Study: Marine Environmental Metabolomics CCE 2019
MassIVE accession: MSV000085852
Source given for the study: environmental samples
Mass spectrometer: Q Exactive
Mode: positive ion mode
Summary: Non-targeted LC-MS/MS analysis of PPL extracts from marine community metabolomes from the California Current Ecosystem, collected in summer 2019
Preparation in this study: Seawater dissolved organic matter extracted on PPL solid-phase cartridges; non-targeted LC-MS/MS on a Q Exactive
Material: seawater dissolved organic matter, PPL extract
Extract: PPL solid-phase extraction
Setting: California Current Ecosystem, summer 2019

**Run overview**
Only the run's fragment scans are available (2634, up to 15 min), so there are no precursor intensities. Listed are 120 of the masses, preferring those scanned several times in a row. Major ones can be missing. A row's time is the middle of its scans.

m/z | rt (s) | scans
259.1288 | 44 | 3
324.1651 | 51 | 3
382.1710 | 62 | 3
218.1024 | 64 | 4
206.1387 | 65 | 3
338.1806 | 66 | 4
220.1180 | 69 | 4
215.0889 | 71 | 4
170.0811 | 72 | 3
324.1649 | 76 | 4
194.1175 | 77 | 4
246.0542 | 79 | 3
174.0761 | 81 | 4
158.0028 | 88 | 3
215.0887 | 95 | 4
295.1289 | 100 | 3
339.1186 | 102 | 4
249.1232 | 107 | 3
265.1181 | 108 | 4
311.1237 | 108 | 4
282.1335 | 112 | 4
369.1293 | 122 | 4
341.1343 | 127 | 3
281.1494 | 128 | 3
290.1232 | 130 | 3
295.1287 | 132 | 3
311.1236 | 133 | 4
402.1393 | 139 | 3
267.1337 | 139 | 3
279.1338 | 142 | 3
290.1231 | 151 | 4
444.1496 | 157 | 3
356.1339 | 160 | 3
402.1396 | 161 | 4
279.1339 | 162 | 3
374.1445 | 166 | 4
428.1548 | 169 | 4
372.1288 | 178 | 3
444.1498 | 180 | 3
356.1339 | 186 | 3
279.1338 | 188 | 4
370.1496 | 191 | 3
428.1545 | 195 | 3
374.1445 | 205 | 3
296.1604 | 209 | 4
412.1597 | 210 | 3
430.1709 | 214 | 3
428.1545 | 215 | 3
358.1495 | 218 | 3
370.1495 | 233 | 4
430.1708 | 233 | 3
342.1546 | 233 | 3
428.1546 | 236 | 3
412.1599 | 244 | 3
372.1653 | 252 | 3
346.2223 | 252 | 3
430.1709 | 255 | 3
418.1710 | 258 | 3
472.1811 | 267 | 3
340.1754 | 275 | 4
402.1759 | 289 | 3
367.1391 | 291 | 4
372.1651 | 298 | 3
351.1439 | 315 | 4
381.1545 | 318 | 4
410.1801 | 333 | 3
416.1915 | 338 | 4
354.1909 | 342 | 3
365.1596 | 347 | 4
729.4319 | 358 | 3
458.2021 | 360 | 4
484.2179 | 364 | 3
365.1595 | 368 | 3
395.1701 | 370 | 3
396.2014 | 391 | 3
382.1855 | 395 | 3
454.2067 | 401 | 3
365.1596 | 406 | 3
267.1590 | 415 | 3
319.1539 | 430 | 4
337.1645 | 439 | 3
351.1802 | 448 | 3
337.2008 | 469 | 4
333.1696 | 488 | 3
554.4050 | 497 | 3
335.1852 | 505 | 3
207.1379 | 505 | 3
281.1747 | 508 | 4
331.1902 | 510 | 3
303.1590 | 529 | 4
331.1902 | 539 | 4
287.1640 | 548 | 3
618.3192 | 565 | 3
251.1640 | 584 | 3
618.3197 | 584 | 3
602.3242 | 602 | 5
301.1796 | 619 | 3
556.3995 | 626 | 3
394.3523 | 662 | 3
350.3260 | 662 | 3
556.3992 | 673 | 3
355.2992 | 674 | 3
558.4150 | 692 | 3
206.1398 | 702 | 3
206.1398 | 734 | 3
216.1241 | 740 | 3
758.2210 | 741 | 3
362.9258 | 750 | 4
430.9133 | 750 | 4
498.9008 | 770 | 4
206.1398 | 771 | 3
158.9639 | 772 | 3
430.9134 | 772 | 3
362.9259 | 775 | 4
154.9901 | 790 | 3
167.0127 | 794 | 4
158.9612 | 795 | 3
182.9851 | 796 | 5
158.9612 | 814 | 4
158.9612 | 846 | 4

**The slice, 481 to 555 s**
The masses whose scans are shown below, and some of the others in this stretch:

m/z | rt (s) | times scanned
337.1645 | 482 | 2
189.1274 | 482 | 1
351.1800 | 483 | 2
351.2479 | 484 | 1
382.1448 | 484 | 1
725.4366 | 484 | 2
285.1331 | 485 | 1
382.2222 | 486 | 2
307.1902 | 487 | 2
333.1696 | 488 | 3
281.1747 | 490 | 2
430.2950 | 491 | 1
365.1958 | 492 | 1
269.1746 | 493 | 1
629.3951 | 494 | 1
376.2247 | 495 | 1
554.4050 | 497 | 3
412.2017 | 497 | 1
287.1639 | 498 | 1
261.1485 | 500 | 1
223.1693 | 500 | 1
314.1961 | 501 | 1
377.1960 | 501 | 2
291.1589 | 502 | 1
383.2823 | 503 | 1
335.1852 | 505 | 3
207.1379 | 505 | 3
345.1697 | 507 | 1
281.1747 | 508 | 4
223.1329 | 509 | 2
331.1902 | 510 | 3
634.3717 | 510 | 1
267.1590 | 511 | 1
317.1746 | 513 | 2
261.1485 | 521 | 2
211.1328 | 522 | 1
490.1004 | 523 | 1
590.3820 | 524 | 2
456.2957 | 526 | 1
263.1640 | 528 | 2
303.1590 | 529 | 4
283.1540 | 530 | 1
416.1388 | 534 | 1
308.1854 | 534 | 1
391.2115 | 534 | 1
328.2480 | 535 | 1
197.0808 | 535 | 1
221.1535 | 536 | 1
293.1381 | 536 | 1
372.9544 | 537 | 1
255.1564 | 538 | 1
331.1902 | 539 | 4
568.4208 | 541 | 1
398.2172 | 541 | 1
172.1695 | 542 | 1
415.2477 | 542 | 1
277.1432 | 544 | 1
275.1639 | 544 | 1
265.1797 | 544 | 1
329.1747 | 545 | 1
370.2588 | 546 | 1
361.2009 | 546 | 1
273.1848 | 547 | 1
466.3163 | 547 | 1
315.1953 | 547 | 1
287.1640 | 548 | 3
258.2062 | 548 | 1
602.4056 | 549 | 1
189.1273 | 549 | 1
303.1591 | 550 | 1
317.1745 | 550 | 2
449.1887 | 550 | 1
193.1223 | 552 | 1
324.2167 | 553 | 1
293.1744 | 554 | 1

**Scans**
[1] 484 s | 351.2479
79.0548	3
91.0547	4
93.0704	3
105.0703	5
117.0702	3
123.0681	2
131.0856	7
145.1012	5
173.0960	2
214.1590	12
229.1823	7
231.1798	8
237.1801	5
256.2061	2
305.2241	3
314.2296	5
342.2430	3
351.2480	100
Fragments with one fitting formula: 131.0856 C10H11+, 117.0702 C9H9+, 105.0703 C8H9+, 93.0704 C7H9+, 91.0547 C7H7+, 79.0548 C6H7+. Formula: undetermined. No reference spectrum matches.

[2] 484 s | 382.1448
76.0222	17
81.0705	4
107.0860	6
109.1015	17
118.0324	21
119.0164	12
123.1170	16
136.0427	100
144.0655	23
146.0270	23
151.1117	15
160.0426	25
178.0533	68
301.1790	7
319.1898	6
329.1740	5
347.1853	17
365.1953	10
Fragments with one fitting formula: 151.1117 C10H15O+, 144.0655 C6H10NO3+, 123.1170 C9H15+, 109.1015 C8H13+, 107.0860 C8H11+. Formula: undetermined. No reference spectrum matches.

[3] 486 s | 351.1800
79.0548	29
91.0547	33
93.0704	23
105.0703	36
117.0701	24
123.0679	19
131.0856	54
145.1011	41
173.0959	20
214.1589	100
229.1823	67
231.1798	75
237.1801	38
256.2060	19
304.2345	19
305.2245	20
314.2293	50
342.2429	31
Ion formula C19H27O6+; adduct and structure open. This scan alone may not settle the call.

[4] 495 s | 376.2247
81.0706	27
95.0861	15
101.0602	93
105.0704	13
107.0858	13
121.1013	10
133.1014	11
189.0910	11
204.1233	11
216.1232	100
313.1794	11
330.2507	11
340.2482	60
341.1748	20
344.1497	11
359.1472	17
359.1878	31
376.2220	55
Losses from the precursor: HCl to 340.2482. Fragments with one fitting formula: 121.1013 C9H13+, 107.0858 C8H11+, 105.0704 C8H9+, 101.0602 C5H9O2+, 95.0861 C7H11+, 81.0706 C6H9+. Formula: undetermined. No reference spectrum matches.

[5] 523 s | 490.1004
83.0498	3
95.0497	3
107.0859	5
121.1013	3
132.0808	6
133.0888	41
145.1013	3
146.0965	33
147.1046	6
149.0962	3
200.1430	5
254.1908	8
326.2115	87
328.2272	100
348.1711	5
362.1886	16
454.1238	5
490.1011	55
Fragments with one fitting formula: 146.0965 C10H12N+, 132.0808 C9H10N+. Formula: undetermined. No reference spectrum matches.

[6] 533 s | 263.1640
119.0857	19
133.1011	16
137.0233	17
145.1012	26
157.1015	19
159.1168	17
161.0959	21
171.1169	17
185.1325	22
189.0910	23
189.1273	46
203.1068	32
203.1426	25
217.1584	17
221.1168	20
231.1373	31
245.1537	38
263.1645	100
Level 3: related to the [M+H]+ ion of Damsin, C=C1C(=O)OC2C1CCC(C)C1CCC(=O)C12C, with +CH2 (+14.0157 Da). Likely C16H22O3, observed as [M+H]+. The link is tentative.
Peaks:
  263.1645 = C16H23O3+ precursor
  245.1537 = C16H21O2+ (H2O lost)
  217.1584 = C15H21O+ (CH2O2 lost)
  203.1426 = C14H19O+ (C2H4O2 lost)
  203.1068 = C13H15O2+ (C3H8O lost)
  189.1273 = C13H17O+ (C3H6O2 lost)
  189.0910 = C12H13O2+ (C4H10O lost)
  185.1325 = C14H17+ (C2H6O3 lost)
  171.1169 = C13H15+ (C3H8O3 lost)
  161.0959 = C11H13O+
  159.1168 = C12H15+
  119.0857 = C9H11+

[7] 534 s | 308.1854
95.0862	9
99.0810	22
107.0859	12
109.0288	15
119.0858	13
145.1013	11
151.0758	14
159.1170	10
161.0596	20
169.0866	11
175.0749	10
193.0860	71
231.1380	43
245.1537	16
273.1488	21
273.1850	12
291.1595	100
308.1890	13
Likely formula C17H22O4 ([M+NH4]+, ion C17H26NO4+).
Peaks:
  308.1890 = C17H26NO4+ precursor
  291.1595 = C17H23O4+ (NH3 lost)
  273.1488 = C17H21O3+ (H2O + NH3 lost)
  245.1537 = C16H21O2+ (CH5NO2 lost)
  231.1380 = C15H19O2+ (C2H7NO2 lost)
  193.0860 = C11H13O3+
  175.0749 = C11H11O2+
  169.0866 = C9H13O3+
  161.0596 = C10H9O2+
  159.1170 = C12H15+
  151.0758 = C9H11O2+
  119.0858 = C9H11+
  109.0288 = C6H5O2+
  107.0859 = C8H11+
  99.0810 = C6H11O+
  95.0862 = C7H11+

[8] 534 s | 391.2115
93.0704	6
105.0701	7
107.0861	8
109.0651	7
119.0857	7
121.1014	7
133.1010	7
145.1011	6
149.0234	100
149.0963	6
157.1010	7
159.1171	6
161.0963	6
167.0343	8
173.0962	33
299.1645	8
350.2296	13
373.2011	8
Ion formula C22H31O6+; adduct and structure open.
Peaks:
  373.2011 = C22H29O5+ (H2O lost)
  299.1645 = C19H23O3+ (C3H8O3 lost)
  173.0962 = C12H13O+
  167.0343 = C8H7O4+
  161.0963 = C11H13O+
  159.1171 = C12H15+
  149.0963 = C10H13O+
  149.0234 = C8H5O3+
  121.1014 = C9H13+
  119.0857 = C9H11+
  109.0651 = C7H9O+
  107.0861 = C8H11+
  105.0701 = C8H9+
  93.0704 = C7H9+

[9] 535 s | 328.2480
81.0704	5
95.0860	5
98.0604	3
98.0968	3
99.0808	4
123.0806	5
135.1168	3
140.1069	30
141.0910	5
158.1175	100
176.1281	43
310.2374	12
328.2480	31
Level 3: C18H33NO4 | [M+H]+ | CC(C)CC1NC(=O)CCCCCCCC(C)OC(=O)CC1O or isomer.
Peaks:
  328.2480 = C18H34NO4+ precursor
  310.2374 = C18H32NO3+ (H2O lost)
  176.1281 = C8H18NO3+
  158.1175 = C8H16NO2+
  140.1069 = C8H14NO+
  135.1168 = C10H15+
  123.0806 = C8H11O+

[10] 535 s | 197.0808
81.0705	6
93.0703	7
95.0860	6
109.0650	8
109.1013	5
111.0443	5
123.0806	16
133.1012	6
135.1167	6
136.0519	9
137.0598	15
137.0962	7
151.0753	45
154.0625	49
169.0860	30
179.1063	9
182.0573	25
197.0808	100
Ion formula C10H13O4+; adduct and structure open.
Peaks:
  197.0808 = C10H13O4+ precursor
  182.0573 = C9H10O4+•
  169.0860 = C9H13O3+ (CO lost)
  154.0625 = C8H10O3+•
  151.0753 = C9H11O2+ (CH2O2 lost)
  137.0598 = C8H9O2+ (C2H4O2 lost)
  136.0519 = C8H8O2+•
  123.0806 = C8H11O+ (C2H2O3 lost)
  111.0443 = C6H7O2+ (C4H6O2 lost)
  109.1013 = C8H13+ (C2O4 lost)
  109.0650 = C7H9O+ (C3H4O3 lost)
  95.0860 = C7H11+
  93.0703 = C7H9+
  81.0705 = C6H9+

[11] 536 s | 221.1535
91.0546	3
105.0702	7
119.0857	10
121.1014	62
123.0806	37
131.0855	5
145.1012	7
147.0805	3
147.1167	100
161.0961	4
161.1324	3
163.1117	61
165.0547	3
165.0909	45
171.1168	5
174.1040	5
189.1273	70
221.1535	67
Ion formula C14H21O2+; adduct and structure open.
Peaks:
  221.1535 = C14H21O2+ precursor
  189.1273 = C13H17O+ (CH4O lost)
  171.1168 = C13H15+
  165.0909 = C10H13O2+ (C4H8 lost)
  163.1117 = C11H15O+ (C3H6O lost)
  147.1167 = C11H15+ (C3H6O2 lost)
  131.0855 = C10H11+ (C4H10O2 lost)
  123.0806 = C8H11O+ (C6H10O lost)
  121.1014 = C9H13+
  119.0857 = C9H11+
  105.0702 = C8H9+

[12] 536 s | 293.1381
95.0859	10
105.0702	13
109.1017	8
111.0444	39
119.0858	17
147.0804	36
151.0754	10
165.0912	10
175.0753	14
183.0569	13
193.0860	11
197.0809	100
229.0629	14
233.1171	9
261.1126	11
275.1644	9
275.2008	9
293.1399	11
Ion formula C16H21O5+; adduct and structure open.
Peaks:
  293.1399 = C16H21O5+ precursor
  261.1126 = C15H17O4+ (CH4O lost)
  233.1171 = C14H17O3+ (C2H4O2 lost)
  197.0809 = C10H13O4+ (C6H8O lost)
  193.0860 = C11H13O3+
  175.0753 = C11H11O2+
  165.0912 = C10H13O2+
  151.0754 = C9H11O2+
  147.0804 = C10H11O+
  119.0858 = C9H11+
  111.0444 = C6H7O2+
  109.1017 = C8H13+
  105.0702 = C8H9+
  95.0859 = C7H11+

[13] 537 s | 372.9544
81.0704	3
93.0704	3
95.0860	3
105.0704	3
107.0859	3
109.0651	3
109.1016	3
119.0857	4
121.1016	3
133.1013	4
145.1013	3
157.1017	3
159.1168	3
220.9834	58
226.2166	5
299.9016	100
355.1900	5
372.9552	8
Likely formula C13H14Br2N2O ([M+H]+, ion C13H15Br2N2O+). Class: Indoles and derivatives.
Peaks:
  372.9552 = C13H15Br2N2O+ precursor
  299.9016 = C10H8Br2N+ (C3H7NO lost)
  220.9834 = C10H8BrN+•
  119.0857 = C9H11+

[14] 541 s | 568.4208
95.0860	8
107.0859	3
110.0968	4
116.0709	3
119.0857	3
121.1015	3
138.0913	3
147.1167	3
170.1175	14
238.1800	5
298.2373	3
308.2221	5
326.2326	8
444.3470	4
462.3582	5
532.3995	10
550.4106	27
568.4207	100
Ion formula C32H58NO7+; adduct and structure open.
Peaks:
  568.4207 = C32H58NO7+ precursor
  550.4106 = C32H56NO6+ (H2O lost)
  532.3995 = C32H54NO5+ (2 H2O lost)
  462.3582 = C28H48NO4+
  326.2326 = C18H32NO4+
  308.2221 = C18H30NO3+
  298.2373 = C17H32NO3+
  238.1800 = C14H24NO2+
  170.1175 = C9H16NO2+
  147.1167 = C11H15+
  138.0913 = C8H12NO+
  121.1015 = C9H13+
  119.0857 = C9H11+
  116.0709 = C5H10NO2+
  110.0968 = C7H12N+
  107.0859 = C8H11+
  95.0860 = C7H11+

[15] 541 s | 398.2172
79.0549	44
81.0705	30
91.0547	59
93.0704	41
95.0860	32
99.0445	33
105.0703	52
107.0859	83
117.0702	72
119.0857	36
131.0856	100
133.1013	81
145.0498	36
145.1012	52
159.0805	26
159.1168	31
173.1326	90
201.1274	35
Likely formula C20H28O7 ([M+NH4]+, ion C20H32NO7+).
Peaks:
  201.1274 = C14H17O+
  173.1326 = C13H17+
  159.1168 = C12H15+
  159.0805 = C11H11O+
  145.0498 = C6H9O4+
  131.0856 = C10H11+
  119.0857 = C9H11+
  117.0702 = C9H9+
  107.0859 = C8H11+
  105.0703 = C8H9+
  99.0445 = C5H7O2+
  95.0860 = C7H11+
  93.0704 = C7H9+
  91.0547 = C7H7+
  81.0705 = C6H9+
  79.0549 = C6H7+

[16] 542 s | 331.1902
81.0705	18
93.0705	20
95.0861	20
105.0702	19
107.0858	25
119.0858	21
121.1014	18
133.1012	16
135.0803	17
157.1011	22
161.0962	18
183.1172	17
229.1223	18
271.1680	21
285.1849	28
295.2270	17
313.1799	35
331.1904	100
Ion formula C20H27O4+; adduct and structure open.
Peaks:
  331.1904 = C20H27O4+ precursor
  313.1799 = C20H25O3+ (H2O lost)
  285.1849 = C19H25O2+ (CH2O2 lost)
  229.1223 = C15H17O2+
  183.1172 = C14H15+
  161.0962 = C11H13O+
  135.0803 = C9H11O+
  121.1014 = C9H13+
  119.0858 = C9H11+
  107.0858 = C8H11+
  105.0702 = C8H9+
  95.0861 = C7H11+
  93.0705 = C7H9+
  81.0705 = C6H9+

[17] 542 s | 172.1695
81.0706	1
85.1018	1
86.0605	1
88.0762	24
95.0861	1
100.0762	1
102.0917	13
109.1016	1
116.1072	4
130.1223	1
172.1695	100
Likely formula C10H21NO ([M+H]+, ion C10H22NO+).
Peaks:
  172.1695 = C10H22NO+ precursor
  116.1072 = C6H14NO+ (C4H8 lost)
  102.0917 = C5H12NO+ (C5H10 lost)
  100.0762 = C5H10NO+ (C5H12 lost)
  88.0762 = C4H10NO+ (C6H12 lost)
Chance of each structure for C10H21NO [M+H]+:
  Decanamide, CCCCCCCCCC(N)=O 20%
  something else 80%

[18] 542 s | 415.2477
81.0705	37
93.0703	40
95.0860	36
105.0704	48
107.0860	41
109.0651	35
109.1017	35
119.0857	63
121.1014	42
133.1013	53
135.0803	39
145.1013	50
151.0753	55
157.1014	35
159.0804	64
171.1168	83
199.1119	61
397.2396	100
Likely formula C25H34O5 ([M+H]+, ion C25H35O5+).
Peaks:
  397.2396 = C25H33O4+ (H2O lost)
  199.1119 = C14H15O+
  171.1168 = C13H15+
  159.0804 = C11H11O+
  151.0753 = C9H11O2+
  135.0803 = C9H11O+
  121.1014 = C9H13+
  119.0857 = C9H11+
  109.1017 = C8H13+
  109.0651 = C7H9O+
  107.0860 = C8H11+
  105.0704 = C8H9+
  95.0860 = C7H11+
  93.0703 = C7H9+
  81.0705 = C6H9+

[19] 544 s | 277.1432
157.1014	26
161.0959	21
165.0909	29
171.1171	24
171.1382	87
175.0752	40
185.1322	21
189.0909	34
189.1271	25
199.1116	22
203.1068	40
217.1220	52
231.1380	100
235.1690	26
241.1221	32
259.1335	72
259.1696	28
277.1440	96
Ion formula C16H21O4+; adduct and structure open.
Peaks:
  277.1440 = C16H21O4+ precursor
  259.1335 = C16H19O3+ (H2O lost)
  241.1221 = C16H17O2+ (2 H2O lost)
  231.1380 = C15H19O2+ (CH2O2 lost)
  217.1220 = C14H17O2+ (C2H4O2 lost)
  203.1068 = C13H15O2+ (C3H6O2 lost)
  199.1116 = C14H15O+ (C2H6O3 lost)
  189.1271 = C13H17O+ (C3H4O3 lost)
  189.0909 = C12H13O2+ (C4H8O2 lost)
  185.1322 = C14H17+ (C2H4O4 lost)
  175.0752 = C11H11O2+
  171.1171 = C13H15+
  165.0909 = C10H13O2+
  161.0959 = C11H13O+

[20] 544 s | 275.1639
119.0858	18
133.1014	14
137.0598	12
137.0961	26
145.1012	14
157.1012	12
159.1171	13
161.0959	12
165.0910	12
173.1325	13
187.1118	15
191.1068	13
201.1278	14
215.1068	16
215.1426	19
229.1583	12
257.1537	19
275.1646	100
Ion formula C17H23O3+; adduct and structure open.
Peaks:
  275.1646 = C17H23O3+ precursor
  257.1537 = C17H21O2+ (H2O lost)
  229.1583 = C16H21O+ (CH2O2 lost)
  215.1426 = C15H19O+ (C2H4O2 lost)
  215.1068 = C14H15O2+ (C3H8O lost)
  201.1278 = C14H17O+ (C3H6O2 lost)
  191.1068 = C12H15O2+ (C5H8O lost)
  187.1118 = C13H15O+ (C4H8O2 lost)
  173.1325 = C13H17+
  165.0910 = C10H13O2+
  161.0959 = C11H13O+
  159.1171 = C12H15+
  137.0961 = C9H13O+
  137.0598 = C8H9O2+
  119.0858 = C9H11+

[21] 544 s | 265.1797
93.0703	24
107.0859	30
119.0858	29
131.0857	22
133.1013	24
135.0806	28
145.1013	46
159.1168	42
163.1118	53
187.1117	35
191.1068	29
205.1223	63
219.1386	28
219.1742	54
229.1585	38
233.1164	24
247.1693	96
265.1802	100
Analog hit: Damsin | C=C1C(=O)OC2C1CCC(C)C1CCC(=O)C12C | [M+H]+ | delta +16.0313 | +CH4. Ion C16H25O3+, neutral C16H24O3. The link is tentative.
Peaks:
  265.1802 = C16H25O3+ precursor
  247.1693 = C16H23O2+ (H2O lost)
  229.1585 = C16H21O+ (2 H2O lost)
  219.1742 = C15H23O+ (CH2O2 lost)
  205.1223 = C13H17O2+ (C3H8O lost)
  191.1068 = C12H15O2+ (C4H10O lost)
  187.1117 = C13H15O+
  163.1118 = C11H15O+
  159.1168 = C12H15+
  135.0806 = C9H11O+
  131.0857 = C10H11+
  119.0858 = C9H11+
  107.0859 = C8H11+
  93.0703 = C7H9+

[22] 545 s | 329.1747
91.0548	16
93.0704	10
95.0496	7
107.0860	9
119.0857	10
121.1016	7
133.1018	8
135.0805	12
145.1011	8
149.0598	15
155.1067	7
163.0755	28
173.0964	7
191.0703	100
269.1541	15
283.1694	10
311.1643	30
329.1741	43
Ion formula C20H25O4+; adduct and structure open.
Peaks:
  329.1741 = C20H25O4+ precursor
  311.1643 = C20H23O3+ (H2O lost)
  283.1694 = C19H23O2+ (CH2O2 lost)
  269.1541 = C18H21O2+ (C2H4O2 lost)
  191.0703 = C11H11O3+
  173.0964 = C12H13O+
  163.0755 = C10H11O2+
  155.1067 = C9H15O2+
  149.0598 = C9H9O2+
  135.0805 = C9H11O+
  121.1016 = C9H13+
  119.0857 = C9H11+
  107.0860 = C8H11+
  95.0496 = C6H7O+
  93.0704 = C7H9+
  91.0548 = C7H7+

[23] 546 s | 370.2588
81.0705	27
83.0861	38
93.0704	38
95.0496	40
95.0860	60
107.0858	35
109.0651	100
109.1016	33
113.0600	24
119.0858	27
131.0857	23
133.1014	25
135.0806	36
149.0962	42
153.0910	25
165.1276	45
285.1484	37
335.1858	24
Likely formula C20H32O5 ([M+NH4]+, ion C20H36NO5+).
Peaks:
  165.1276 = C11H17O+
  153.0910 = C9H13O2+
  149.0962 = C10H13O+
  135.0806 = C9H11O+
  131.0857 = C10H11+
  119.0858 = C9H11+
  113.0600 = C6H9O2+
  109.1016 = C8H13+
  109.0651 = C7H9O+
  107.0858 = C8H11+
  95.0860 = C7H11+
  95.0496 = C6H7O+
  93.0704 = C7H9+
  83.0861 = C6H11+
  81.0705 = C6H9+

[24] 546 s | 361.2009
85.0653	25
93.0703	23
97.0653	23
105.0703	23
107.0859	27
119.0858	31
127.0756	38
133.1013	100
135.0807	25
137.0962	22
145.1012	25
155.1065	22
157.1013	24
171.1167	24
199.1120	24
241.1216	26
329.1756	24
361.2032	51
Ion formula C21H29O5+; adduct and structure open.
Peaks:
  361.2032 = C21H29O5+ precursor
  329.1756 = C20H25O4+ (CH4O lost)
  199.1120 = C14H15O+
  171.1167 = C13H15+
  155.1065 = C9H15O2+
  137.0962 = C9H13O+
  135.0807 = C9H11O+
  127.0756 = C7H11O2+
  119.0858 = C9H11+
  107.0859 = C8H11+
  105.0703 = C8H9+
  97.0653 = C6H9O+
  93.0703 = C7H9+
  85.0653 = C5H9O+

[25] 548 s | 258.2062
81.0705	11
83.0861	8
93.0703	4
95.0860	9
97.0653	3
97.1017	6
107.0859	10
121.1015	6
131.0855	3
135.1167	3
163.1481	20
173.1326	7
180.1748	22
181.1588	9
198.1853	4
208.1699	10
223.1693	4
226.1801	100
Ion formula C14H28NO3+; adduct and structure open. Class: Fatty Acyls.
Peaks:
  226.1801 = C13H24NO2+ (CH4O lost)
  223.1693 = C14H23O2+ (H2O + NH3 lost)
  208.1699 = C13H22NO+
  198.1853 = C12H24NO+ (C2H4O2 lost)
  181.1588 = C12H21O+ (C2H7NO2 lost)
  180.1748 = C12H22N+ (C2H6O3 lost)
  173.1326 = C13H17+
  163.1481 = C12H19+
  121.1015 = C9H13+
  107.0859 = C8H11+
  97.1017 = C7H13+
  95.0860 = C7H11+
  93.0703 = C7H9+
  83.0861 = C6H11+
  81.0705 = C6H9+

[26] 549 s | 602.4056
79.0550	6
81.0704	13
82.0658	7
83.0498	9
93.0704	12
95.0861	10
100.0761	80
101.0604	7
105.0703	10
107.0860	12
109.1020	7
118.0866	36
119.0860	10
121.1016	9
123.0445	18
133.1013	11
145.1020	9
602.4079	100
Ion formula probably C35H56NO7+.
Peaks:
  602.4079 = C35H56NO7+ precursor
  123.0445 = C7H7O2+
  121.1016 = C9H13+
  119.0860 = C9H11+
  118.0866 = C5H12NO2+
  109.1020 = C8H13+
  107.0860 = C8H11+
  105.0703 = C8H9+
  101.0604 = C5H9O2+
  100.0761 = C5H10NO+
  95.0861 = C7H11+
  93.0704 = C7H9+
  83.0498 = C5H7O+
  82.0658 = C5H8N+
  81.0704 = C6H9+
  79.0550 = C6H7+

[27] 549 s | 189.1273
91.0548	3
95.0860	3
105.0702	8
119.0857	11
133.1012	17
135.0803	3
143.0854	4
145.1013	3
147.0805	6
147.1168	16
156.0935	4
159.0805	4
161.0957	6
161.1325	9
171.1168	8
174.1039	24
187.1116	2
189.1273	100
Ion formula C13H17O+; adduct and structure open.
Peaks:
  189.1273 = C13H17O+ precursor
  174.1039 = C12H14O+•
  171.1168 = C13H15+ (H2O lost)
  161.1325 = C12H17+ (CO lost)
  161.0957 = C11H13O+ (C2H4 lost)
  159.0805 = C11H11O+ (C2H6 lost)
  156.0935 = C12H12+•
  147.1168 = C11H15+ (C2H2O lost)
  147.0805 = C10H11O+ (C3H6 lost)
  143.0854 = C11H11+ (C2H6O lost)
  135.0803 = C9H11O+ (C4H6 lost)
  119.0857 = C9H11+ (C4H6O lost)
  105.0702 = C8H9+ (C5H8O lost)
  95.0860 = C7H11+ (C6H6O lost)
  91.0548 = C7H7+ (C6H10O lost)

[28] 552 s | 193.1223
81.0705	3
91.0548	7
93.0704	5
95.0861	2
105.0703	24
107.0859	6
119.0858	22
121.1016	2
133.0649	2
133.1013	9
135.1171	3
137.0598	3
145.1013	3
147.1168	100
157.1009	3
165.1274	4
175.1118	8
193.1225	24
Ion formula C12H17O2+; adduct and structure open.
Peaks:
  193.1225 = C12H17O2+ precursor
  175.1118 = C12H15O+ (H2O lost)
  165.1274 = C11H17O+ (CO lost)
  147.1168 = C11H15+ (CH2O2 lost)
  119.0858 = C9H11+ (C3H6O2 lost)
  107.0859 = C8H11+ (C4H6O2 lost)
  105.0703 = C8H9+ (C4H8O2 lost)
  93.0704 = C7H9+
  91.0548 = C7H7+

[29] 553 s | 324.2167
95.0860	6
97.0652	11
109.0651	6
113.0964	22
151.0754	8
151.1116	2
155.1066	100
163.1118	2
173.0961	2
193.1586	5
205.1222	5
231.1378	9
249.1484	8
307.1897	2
Ion formula C18H30NO4+; adduct and structure open.
Peaks:
  249.1484 = C15H21O3+ (C3H9NO lost)
  231.1378 = C15H19O2+
  205.1222 = C13H17O2+
  193.1586 = C13H21O+
  155.1066 = C9H15O2+
  151.0754 = C9H11O2+
  113.0964 = C7H13O+
  109.0651 = C7H9O+
  97.0652 = C6H9O+
  95.0860 = C7H11+

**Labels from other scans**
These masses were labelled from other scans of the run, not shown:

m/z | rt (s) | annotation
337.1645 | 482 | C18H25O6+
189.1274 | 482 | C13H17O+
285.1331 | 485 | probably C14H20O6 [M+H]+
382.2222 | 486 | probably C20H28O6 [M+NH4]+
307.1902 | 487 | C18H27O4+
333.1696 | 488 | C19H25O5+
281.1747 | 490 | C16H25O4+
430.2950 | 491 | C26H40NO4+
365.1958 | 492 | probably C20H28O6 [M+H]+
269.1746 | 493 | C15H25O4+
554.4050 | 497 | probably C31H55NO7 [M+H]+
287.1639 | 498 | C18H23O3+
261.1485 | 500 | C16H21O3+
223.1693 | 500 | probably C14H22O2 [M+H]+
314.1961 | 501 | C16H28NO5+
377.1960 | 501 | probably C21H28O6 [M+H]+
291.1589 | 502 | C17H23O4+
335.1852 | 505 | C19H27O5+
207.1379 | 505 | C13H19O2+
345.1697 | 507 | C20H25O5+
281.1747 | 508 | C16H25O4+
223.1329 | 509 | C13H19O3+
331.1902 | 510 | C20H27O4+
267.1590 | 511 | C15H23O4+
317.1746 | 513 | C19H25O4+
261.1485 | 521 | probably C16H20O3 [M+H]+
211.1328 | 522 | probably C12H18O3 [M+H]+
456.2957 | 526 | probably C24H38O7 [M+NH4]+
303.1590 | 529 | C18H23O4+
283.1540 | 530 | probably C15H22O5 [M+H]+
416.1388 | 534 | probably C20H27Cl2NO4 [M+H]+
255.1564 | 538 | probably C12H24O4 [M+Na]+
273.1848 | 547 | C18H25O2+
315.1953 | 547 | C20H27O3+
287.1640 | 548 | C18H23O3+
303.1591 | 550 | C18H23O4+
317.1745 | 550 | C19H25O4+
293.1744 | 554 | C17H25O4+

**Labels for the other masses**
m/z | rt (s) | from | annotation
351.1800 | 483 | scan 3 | probably C19H27O6+
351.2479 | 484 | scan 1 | unassigned
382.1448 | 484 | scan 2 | unassigned
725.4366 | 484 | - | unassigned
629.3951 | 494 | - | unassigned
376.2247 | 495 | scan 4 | unassigned
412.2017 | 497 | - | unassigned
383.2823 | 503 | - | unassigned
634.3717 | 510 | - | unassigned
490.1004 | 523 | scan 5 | unassigned
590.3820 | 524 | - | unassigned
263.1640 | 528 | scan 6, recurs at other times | probably C16H22O3 [M+H]+ (perhaps background, or a peak's tail)
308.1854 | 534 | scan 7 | probably C17H22O4 [M+NH4]+
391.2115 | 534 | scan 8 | C22H31O6+
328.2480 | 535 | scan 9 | tentatively CC(C)CC1NC(=O)CCCCCCCC(C)OC(=O)CC1O or an isomer, C18H33NO4 [M+H]+
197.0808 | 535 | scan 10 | C10H13O4+
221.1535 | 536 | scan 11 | C14H21O2+
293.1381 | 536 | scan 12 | C16H21O5+
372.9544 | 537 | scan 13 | probably C13H14Br2N2O [M+H]+
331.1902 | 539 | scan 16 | C20H27O4+
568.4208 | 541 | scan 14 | C32H58NO7+
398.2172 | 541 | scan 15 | probably C20H28O7 [M+NH4]+
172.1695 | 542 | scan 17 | probably C10H21NO [M+H]+
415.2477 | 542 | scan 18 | probably C25H34O5 [M+H]+
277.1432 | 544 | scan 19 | C16H21O4+
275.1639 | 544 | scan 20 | C17H23O3+
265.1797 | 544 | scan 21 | probably C16H24O3 [M+H]+
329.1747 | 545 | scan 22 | C20H25O4+
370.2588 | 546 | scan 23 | probably C20H32O5 [M+NH4]+
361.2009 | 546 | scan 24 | C21H29O5+
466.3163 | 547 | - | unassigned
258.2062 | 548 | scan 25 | C14H28NO3+
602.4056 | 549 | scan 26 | tentatively C35H56NO7+
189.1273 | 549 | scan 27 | C13H17O+
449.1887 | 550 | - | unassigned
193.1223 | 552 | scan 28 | C12H17O2+
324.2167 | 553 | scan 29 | C18H30NO4+